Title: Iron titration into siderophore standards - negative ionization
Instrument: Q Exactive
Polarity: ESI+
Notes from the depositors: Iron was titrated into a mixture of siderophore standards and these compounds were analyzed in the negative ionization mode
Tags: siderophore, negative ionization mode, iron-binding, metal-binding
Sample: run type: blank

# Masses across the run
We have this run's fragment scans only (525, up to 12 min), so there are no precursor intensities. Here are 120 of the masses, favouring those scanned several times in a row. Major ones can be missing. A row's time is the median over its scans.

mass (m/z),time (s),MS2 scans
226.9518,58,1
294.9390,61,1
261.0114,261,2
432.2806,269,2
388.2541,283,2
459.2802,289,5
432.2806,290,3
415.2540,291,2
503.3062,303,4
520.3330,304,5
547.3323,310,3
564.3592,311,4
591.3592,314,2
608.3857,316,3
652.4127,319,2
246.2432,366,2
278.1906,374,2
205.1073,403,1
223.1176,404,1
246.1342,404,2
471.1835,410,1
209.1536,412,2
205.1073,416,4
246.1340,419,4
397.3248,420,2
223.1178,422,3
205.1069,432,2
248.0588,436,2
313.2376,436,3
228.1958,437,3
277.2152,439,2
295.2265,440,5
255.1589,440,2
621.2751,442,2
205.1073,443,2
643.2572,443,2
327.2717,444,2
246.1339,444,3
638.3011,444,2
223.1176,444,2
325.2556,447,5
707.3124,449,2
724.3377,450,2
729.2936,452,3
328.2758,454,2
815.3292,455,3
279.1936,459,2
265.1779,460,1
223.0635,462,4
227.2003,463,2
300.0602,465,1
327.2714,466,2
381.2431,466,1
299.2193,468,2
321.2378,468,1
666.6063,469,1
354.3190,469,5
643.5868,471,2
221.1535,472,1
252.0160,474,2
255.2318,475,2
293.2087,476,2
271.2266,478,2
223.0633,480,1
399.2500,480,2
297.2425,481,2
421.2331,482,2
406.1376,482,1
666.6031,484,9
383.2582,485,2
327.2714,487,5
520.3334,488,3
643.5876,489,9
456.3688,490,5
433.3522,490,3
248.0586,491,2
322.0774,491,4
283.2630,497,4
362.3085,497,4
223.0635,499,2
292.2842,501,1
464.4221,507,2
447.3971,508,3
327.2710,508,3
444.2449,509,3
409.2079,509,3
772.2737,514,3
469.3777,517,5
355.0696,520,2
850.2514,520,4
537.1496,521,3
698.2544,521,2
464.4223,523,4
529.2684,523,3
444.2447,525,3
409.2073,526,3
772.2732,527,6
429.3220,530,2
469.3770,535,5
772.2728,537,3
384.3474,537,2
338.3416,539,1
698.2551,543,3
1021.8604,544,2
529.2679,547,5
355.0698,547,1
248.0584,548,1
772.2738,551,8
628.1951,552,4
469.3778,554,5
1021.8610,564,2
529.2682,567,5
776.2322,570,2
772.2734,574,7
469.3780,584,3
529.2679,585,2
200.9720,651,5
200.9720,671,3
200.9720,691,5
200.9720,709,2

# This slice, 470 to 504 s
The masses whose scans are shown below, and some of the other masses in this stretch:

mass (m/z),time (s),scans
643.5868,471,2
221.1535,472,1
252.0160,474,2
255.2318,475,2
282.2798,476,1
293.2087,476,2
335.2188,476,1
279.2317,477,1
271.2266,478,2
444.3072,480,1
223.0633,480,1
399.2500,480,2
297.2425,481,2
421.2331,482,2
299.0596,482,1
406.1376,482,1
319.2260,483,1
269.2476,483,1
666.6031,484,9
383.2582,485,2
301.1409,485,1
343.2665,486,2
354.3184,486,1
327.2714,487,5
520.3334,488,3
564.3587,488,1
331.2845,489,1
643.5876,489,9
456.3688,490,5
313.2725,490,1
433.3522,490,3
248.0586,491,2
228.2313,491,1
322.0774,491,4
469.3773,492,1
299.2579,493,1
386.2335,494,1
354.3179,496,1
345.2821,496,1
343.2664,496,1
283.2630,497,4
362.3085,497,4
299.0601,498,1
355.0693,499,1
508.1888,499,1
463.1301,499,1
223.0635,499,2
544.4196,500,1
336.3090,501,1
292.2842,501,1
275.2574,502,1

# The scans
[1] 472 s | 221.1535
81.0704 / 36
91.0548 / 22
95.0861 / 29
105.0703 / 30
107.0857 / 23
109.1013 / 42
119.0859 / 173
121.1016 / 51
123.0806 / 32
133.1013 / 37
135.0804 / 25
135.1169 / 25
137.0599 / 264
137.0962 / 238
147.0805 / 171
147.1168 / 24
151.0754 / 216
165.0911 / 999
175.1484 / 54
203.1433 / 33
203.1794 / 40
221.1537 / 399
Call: [M+H]+ of C14H20O2; best candidate, uncertain: 2,6-Di-tert-butyl-1,4-benzoquinone, CC(C)(C)C1=CC(=O)C=C(C(C)(C)C)C1=O.
Chance of each structure for C14H20O2 [M+H]+:
- 0.62 2,6-Di-tert-butyl-1,4-benzoquinone, CC(C)(C)C1=CC(=O)C=C(C(C)(C)C)C1=O
- 0.07 CC(C)(C)C1=CC(=O)C(C(C)(C)C)=CC1=O
- 0.06 2,2,5,7,8-Pentamethyl-6-chromanol, Cc1c(C)c2c(c(C)c1O)CCC(C)(C)O2
- 0.04 2,6-di(butan-2-yl)cyclohexa-2,5-diene-1,4-dione, CCC(C)C1=CC(=O)C=C(C(C)CC)C1=O
- 0.21 other
Peak assignments:
- 109.1013 C8H13+
- 119.0859 C9H11+
- 121.1016 C9H13+
- 137.0599 C8H9O2+
- 137.0962 C9H13O+
- 147.0805 C10H11O+
- 151.0754 C9H11O2+
- 165.0911 C10H13O2+
- 175.1484 C13H19+
- 221.1537 C14H21O2+ precursor

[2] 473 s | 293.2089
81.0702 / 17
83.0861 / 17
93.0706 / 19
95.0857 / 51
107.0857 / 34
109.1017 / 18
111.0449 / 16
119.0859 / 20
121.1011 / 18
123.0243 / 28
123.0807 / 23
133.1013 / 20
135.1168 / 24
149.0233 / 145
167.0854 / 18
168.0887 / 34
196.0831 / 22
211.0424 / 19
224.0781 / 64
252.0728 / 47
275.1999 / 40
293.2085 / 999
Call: The ion is C16H30NaO3+. Another ion of the same compound would help confirm this.

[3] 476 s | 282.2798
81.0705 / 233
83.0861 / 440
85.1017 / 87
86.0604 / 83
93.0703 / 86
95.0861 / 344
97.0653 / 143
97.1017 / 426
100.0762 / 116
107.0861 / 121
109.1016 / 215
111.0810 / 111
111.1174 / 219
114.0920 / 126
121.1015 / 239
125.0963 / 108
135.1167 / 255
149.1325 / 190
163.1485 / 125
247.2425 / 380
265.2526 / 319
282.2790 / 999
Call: A weak lead: FA 18:1 amide, C18H35NO, [M+H]+.
Peak assignments:
- 81.0705 C6H9+
- 83.0861 C6H11+
- 85.1017 C6H13+
- 86.0604 C4H8NO+
- 93.0703 C7H9+
- 95.0861 C7H11+
- 97.0653 C6H9O+
- 97.1017 C7H13+
- 100.0762 C5H10NO+
- 107.0861 C8H11+
- 109.1016 C8H13+
- 111.0810 C7H11O+
- 111.1174 C8H15+
- 114.0920 C6H12NO+
- 121.1015 C9H13+
- 125.0963 C8H13O+
- 135.1167 C10H15+
- 149.1325 C11H17+
- 247.2425 C18H31+
- 265.2526 C18H33O+
- 282.2790 C18H36NO+ precursor

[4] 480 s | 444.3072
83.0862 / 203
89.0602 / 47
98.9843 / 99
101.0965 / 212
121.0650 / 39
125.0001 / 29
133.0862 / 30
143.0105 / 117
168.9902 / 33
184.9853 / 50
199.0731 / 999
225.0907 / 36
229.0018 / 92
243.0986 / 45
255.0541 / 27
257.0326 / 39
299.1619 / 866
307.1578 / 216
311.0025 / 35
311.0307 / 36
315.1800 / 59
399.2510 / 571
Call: Ion C20H47NO7P+, likely [M+NH4]+ of C20H43O7P; structure open.
Chance of each structure for C20H43O7P [M+NH4]+:
- 0.10 CCCCCCOCCOP(=O)(OCCOCCCC)OCCOCCCC (in silico)
- 0.90 other
Peak assignments:
- 83.0862 C6H11+
- 89.0602 C4H9O2+
- 98.9843 H4O4P+
- 101.0965 C6H13O+
- 143.0105 C2H8O5P+
- 199.0731 C6H16O5P+
- 299.1619 C12H28O6P+
- 399.2510 C18H40O7P+

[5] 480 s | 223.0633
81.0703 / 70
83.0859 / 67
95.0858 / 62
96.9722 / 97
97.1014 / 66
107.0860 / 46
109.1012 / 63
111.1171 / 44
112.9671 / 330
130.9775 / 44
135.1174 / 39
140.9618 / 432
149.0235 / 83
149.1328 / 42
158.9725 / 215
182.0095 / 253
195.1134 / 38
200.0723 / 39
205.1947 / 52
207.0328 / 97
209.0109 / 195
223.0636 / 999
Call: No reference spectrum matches. No confident formula. Small ions: 107.0860 C8H11+, 97.1014 C7H13+, 95.0858 C7H11+, 83.0859 C6H11+, 81.0703 C6H9+.

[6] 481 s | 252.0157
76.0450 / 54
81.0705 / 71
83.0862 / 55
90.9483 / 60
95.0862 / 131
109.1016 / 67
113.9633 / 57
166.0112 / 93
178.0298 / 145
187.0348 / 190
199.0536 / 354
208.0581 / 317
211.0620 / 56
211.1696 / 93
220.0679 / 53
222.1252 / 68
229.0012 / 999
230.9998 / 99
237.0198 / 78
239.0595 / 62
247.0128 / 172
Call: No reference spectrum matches. No confident formula.

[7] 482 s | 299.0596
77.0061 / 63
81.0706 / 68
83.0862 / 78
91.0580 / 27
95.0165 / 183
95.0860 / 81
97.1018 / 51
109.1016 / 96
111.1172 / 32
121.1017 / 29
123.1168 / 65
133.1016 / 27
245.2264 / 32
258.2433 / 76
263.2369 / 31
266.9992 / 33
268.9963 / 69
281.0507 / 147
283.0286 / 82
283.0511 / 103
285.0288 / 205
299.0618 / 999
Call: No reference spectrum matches. No confident formula. Precursor loses H2O to 281.0507. Small ions: 133.1016 C10H13+, 121.1017 C9H13+, 109.1016 C8H13+, 97.1018 C7H13+, 95.0860 C7H11+, 83.0862 C6H11+, 81.0706 C6H9+.

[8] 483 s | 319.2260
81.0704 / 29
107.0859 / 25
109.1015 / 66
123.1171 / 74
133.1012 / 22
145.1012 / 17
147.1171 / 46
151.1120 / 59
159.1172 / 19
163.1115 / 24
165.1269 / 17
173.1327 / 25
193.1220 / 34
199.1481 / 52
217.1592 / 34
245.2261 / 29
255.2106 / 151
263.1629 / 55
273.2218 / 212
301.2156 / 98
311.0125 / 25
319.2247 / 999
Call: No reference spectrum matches. No confident formula. Precursor loses H2O to 301.2156, CH2O2 to 273.2218, CH2O2 + H2O to 255.2106, C2H2O3 to 245.2261. Small ions: 173.1327 C13H17+, 159.1172 C12H15+, 151.1120 C10H15O+, 147.1171 C11H15+, 145.1012 C11H13+, 133.1012 C10H13+, 123.1171 C9H15+, 109.1015 C8H13+, 107.0859 C8H11+, 81.0704 C6H9+.

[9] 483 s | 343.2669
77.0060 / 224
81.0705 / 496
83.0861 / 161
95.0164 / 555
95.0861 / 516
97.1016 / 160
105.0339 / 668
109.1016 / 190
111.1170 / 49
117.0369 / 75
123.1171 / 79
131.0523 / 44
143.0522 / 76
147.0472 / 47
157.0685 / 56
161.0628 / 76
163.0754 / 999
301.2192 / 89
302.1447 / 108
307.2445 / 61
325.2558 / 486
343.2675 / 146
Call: Ion C20H39O2S+, likely [M+H]+ of C20H38O2S; structure open. A better scan would help confirm this.
Peak assignments:
- 77.0060 C2H5OS+
- 81.0705 C6H9+
- 83.0861 C6H11+
- 95.0164 C2H7O2S+
- 95.0861 C7H11+
- 97.1016 C7H13+
- 109.1016 C8H13+
- 111.1170 C8H15+
- 117.0369 C5H9OS+
- 123.1171 C9H15+
- 131.0523 C6H11OS+
- 143.0522 C7H11OS+
- 147.0472 C6H11O2S+
- 157.0685 C8H13OS+
- 161.0628 C7H13O2S+
- 325.2558 C20H37OS+
- 343.2675 C20H39O2S+ precursor

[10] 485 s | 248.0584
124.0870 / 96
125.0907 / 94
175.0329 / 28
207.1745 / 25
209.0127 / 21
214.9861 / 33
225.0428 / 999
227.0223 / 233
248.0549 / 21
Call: Reads as siloxane background ion.

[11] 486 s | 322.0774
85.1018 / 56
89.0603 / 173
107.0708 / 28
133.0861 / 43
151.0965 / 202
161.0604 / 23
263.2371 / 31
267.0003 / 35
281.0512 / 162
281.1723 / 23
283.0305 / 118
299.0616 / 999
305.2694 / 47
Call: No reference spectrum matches. No confident formula. Small ions: 89.0603 C4H9O2+, 85.1018 C6H13+. Possible markers: 89.0603 (polyethylene glycol unit).

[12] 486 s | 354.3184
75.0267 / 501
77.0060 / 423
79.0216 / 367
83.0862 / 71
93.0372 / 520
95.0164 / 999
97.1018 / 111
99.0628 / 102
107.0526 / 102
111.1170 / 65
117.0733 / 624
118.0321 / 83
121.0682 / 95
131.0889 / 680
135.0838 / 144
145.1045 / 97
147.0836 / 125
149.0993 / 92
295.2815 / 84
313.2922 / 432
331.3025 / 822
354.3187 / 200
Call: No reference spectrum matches. No confident formula. Small ions: 111.1170 C8H15+, 97.1018 C7H13+, 83.0862 C6H11+.

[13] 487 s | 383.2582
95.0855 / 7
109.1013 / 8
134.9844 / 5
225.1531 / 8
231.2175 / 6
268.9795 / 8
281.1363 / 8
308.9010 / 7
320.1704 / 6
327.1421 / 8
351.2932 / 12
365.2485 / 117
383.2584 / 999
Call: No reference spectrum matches. Ranked ion formulas (unconfirmed): C25H35O3+ 0.91. Under C25H35O3+: peaks explained: 365.2485 C25H33O2+, 109.1013 C8H13+, 95.0855 C7H11+. Precursor loses H2O to 365.2485.

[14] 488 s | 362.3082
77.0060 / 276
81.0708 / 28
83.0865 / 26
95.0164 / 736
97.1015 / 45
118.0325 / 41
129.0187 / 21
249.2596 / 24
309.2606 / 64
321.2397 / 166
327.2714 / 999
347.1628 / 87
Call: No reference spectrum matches. Ranked ion formulas (unconfirmed): C20H44NO2S+ 0.08. Precursor loses H2O + NH3 to 327.2714.

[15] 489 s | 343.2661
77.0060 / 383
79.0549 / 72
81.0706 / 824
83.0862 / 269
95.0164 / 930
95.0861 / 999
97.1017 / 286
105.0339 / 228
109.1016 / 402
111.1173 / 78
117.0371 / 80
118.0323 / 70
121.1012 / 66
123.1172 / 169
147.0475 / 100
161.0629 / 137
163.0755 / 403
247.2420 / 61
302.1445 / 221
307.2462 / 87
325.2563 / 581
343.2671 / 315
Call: Ion C20H39O2S+, likely [M+H]+ of C20H38O2S; structure open.
Peak assignments:
- 77.0060 C2H5OS+
- 79.0549 C6H7+
- 81.0706 C6H9+
- 83.0862 C6H11+
- 95.0164 C2H7O2S+
- 95.0861 C7H11+
- 97.1017 C7H13+
- 109.1016 C8H13+
- 111.1173 C8H15+
- 117.0371 C5H9OS+
- 121.1012 C9H13+
- 123.1172 C9H15+
- 147.0475 C6H11O2S+
- 161.0629 C7H13O2S+
- 247.2420 C18H31+
- 307.2462 C20H35S+
- 325.2563 C20H37OS+
- 343.2671 C20H39O2S+ precursor

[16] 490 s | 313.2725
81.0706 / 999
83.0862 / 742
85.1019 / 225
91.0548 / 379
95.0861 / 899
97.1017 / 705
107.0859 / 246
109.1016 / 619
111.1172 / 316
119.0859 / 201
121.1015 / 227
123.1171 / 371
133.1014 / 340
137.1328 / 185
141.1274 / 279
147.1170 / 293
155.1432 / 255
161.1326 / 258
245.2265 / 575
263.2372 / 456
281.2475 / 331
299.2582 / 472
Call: Probably FA 18:1;O methyl ester, C19H36O3, as [M+H]+.
Peak assignments:
- 81.0706 C6H9+
- 83.0862 C6H11+
- 85.1019 C6H13+
- 91.0548 C7H7+
- 95.0861 C7H11+
- 97.1017 C7H13+
- 107.0859 C8H11+
- 109.1016 C8H13+
- 111.1172 C8H15+
- 119.0859 C9H11+
- 121.1015 C9H13+
- 123.1171 C9H15+
- 133.1014 C10H13+
- 137.1328 C10H17+
- 141.1274 C9H17O+
- 147.1170 C11H15+
- 155.1432 C10H19O+
- 161.1326 C12H17+
- 245.2265 C18H29+
- 263.2372 C18H31O+
- 281.2475 C18H33O2+
- 299.2582 C18H35O3+

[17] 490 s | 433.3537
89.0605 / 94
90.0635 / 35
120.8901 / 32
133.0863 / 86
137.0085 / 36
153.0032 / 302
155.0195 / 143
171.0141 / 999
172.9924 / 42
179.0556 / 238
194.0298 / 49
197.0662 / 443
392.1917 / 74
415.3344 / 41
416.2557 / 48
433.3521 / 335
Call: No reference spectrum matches. No confident formula. Small ions: 133.0863 C6H13O3+, 89.0605 C4H9O2+.

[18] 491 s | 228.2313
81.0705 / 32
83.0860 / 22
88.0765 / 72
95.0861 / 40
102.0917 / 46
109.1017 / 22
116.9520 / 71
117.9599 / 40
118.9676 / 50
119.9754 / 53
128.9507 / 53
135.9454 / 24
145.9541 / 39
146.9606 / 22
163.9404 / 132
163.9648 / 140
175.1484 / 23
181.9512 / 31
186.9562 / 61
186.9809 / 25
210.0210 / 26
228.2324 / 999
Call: The ion is C14H30NO+.

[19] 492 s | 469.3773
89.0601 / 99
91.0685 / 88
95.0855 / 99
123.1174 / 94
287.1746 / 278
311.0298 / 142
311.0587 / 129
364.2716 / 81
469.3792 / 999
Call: Tentatively ditridecyl hydrogen phosphite, CCCCCCCCCCCCCOP(O)OCCCCCCCCCCCCC or a related isomer (C26H55O3P, [M+Na]+).

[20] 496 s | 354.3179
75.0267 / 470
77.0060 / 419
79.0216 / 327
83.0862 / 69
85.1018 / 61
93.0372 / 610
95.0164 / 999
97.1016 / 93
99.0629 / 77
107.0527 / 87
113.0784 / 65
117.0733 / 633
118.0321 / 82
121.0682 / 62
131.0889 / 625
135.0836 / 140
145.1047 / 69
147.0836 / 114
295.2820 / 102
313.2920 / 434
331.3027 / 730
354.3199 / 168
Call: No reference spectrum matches. No confident formula. Small ions: 97.1016 C7H13+, 85.1018 C6H13+, 83.0862 C6H11+.

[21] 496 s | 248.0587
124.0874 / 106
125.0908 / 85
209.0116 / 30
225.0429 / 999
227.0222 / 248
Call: Reads as siloxane background ion.

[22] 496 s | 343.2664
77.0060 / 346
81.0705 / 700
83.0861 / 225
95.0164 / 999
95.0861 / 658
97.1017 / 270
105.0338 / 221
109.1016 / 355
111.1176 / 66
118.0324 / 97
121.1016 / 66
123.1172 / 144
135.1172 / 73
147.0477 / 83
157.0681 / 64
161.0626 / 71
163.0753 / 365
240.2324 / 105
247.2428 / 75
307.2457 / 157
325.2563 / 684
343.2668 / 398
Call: Ion C20H39O2S+, likely [M+H]+ of C20H38O2S; structure open.
Peak assignments:
- 77.0060 C2H5OS+
- 81.0705 C6H9+
- 83.0861 C6H11+
- 95.0164 C2H7O2S+
- 95.0861 C7H11+
- 97.1017 C7H13+
- 109.1016 C8H13+
- 111.1176 C8H15+
- 121.1016 C9H13+
- 123.1172 C9H15+
- 135.1172 C10H15+
- 147.0477 C6H11O2S+
- 157.0681 C8H13OS+
- 247.2428 C18H31+
- 307.2457 C20H35S+
- 325.2563 C20H37OS+
- 343.2668 C20H39O2S+ precursor

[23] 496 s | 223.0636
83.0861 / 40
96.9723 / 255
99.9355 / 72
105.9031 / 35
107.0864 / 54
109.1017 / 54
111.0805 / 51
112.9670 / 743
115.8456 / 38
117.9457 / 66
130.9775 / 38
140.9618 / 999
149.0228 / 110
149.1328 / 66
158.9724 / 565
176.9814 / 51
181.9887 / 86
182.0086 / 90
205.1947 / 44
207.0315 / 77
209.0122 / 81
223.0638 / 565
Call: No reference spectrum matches. No confident formula. Small ions: 107.0864 C8H11+.

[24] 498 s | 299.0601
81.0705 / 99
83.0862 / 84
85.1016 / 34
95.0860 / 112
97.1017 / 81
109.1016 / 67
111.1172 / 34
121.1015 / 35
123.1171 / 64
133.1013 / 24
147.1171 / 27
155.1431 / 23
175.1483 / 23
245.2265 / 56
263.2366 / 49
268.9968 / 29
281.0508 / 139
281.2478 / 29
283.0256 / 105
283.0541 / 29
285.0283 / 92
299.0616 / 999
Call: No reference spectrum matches. No confident formula. Precursor loses H2O to 281.0508. Small ions: 147.1171 C11H15+, 133.1013 C10H13+, 121.1015 C9H13+, 109.1016 C8H13+, 97.1017 C7H13+, 95.0860 C7H11+, 85.1016 C6H13+, 83.0862 C6H11+, 81.0705 C6H9+.

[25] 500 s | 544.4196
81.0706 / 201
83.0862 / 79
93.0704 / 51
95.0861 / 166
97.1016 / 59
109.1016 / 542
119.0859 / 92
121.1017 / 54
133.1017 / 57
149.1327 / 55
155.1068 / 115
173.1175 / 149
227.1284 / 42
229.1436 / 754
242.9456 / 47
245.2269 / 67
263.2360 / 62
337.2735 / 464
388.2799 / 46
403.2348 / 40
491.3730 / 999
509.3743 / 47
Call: Tentative composition C30H58NO7+.
Peak assignments:
- 81.0706 C6H9+
- 83.0862 C6H11+
- 93.0704 C7H9+
- 95.0861 C7H11+
- 97.1016 C7H13+
- 109.1016 C8H13+
- 119.0859 C9H11+
- 121.1017 C9H13+
- 133.1017 C10H13+
- 149.1327 C11H17+
- 155.1068 C9H15O2+
- 173.1175 C9H17O3+
- 227.1284 C12H19O4+
- 229.1436 C12H21O4+
- 245.2269 C18H29+
- 337.2735 C21H37O3+
- 491.3730 C30H51O5+

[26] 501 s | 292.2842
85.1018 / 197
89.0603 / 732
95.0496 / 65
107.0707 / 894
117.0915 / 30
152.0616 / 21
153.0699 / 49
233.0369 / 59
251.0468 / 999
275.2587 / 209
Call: The ion is C16H38NO3+.
Peak assignments:
- 85.1018 C6H13+
- 107.0707 C4H11O3+
- 275.2587 C16H35O3+

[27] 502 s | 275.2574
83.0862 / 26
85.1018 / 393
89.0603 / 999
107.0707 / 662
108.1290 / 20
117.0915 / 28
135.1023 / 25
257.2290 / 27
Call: Likely 2-(2-dodecoxyethoxy)ethanol, CCCCCCCCCCCCOCCOCCO or a close isomer (C16H34O3, [M+H]+). Likely class: Organooxygen compounds.
Peak assignments:
- 85.1018 C6H13+
- 107.0707 C4H11O3+

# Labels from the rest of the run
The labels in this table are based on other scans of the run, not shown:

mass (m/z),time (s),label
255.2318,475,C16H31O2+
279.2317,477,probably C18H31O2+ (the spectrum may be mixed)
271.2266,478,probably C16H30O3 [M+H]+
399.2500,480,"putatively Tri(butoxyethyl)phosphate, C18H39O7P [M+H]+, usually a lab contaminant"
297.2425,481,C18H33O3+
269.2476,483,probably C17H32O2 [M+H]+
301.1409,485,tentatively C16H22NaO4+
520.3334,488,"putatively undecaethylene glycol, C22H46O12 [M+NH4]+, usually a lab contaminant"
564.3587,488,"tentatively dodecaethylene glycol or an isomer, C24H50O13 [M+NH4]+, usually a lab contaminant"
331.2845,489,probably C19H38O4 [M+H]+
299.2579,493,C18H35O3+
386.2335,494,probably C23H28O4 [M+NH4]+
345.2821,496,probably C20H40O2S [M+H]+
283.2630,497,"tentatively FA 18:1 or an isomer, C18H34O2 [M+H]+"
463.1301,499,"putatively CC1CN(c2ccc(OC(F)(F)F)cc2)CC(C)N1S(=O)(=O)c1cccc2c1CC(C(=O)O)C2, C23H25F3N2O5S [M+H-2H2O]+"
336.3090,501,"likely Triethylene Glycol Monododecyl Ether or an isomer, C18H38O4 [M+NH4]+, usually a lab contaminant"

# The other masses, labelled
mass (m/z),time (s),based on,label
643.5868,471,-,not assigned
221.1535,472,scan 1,"tentatively 2,6-Di-tert-butyl-1,4-benzoquinone, C14H20O2 [M+H]+, usually a lab contaminant"
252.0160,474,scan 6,not assigned
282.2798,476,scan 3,"tentatively FA 18:1 amide, C18H35NO [M+H]+, usually a lab contaminant"
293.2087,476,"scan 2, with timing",probably [M+Na]+ of the molecule that gives 271.2266 (C16H30O3)
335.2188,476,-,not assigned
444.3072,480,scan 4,probably C20H43O7P [M+NH4]+
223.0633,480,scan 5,not assigned
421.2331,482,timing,"probably [M+Na]+ of the molecule that gives 399.2500 (putatively Tri(butoxyethyl)phosphate), usually a lab contaminant"
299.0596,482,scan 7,not assigned
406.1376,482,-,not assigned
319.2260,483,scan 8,not assigned
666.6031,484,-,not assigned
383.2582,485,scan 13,not assigned
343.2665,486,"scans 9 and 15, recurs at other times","probably C20H38O2S [M+H]+ (perhaps background, or a peak's tail)"
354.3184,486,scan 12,not assigned
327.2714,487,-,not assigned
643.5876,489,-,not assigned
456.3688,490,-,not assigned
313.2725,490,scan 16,"likely FA 18:1;O methyl ester, C19H36O3 [M+H]+"
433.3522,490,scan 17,not assigned
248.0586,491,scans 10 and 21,probably a siloxane background ion
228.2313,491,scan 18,probably C14H30NO+
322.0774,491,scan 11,not assigned
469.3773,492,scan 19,"tentatively ditridecyl hydrogen phosphite or an isomer, C26H55O3P [M+Na]+, usually a lab contaminant"
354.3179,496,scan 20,not assigned
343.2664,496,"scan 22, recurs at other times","probably C20H38O2S [M+H]+ (perhaps background, or a peak's tail)"
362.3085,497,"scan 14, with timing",probably [M+NH4]+ of the molecule that gives 345.2821 (C20H40O2S)
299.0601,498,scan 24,not assigned
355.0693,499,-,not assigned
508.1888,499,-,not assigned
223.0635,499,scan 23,not assigned
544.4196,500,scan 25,tentatively C30H58NO7+
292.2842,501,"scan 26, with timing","probably [M+NH4]+ of the molecule that gives 275.2574 (likely 2-(2-dodecoxyethoxy)ethanol or an isomer), usually a lab contaminant"
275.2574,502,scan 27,"likely 2-(2-dodecoxyethoxy)ethanol or an isomer, C16H34O3 [M+H]+, usually a lab contaminant"

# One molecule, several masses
- At 478 s, 2 masses probably come from one molecule, C16H30O3: 271.2266 [M+H]+ and 293.2087 [M+Na]+.
- At 480 s, 2 masses probably come from one molecule, putatively Tri(butoxyethyl)phosphate (C18H39O7P), usually a lab contaminant: 399.2500 [M+H]+ and 421.2331 [M+Na]+.
- At 496 s, 2 masses probably come from one molecule, C20H40O2S: 345.2821 [M+H]+ and 362.3085 [M+NH4]+.
- At 502 s, 2 masses probably come from one molecule, likely 2-(2-dodecoxyethoxy)ethanol or an isomer (C16H34O3), usually a lab contaminant: 275.2574 [M+H]+ and 292.2842 [M+NH4]+.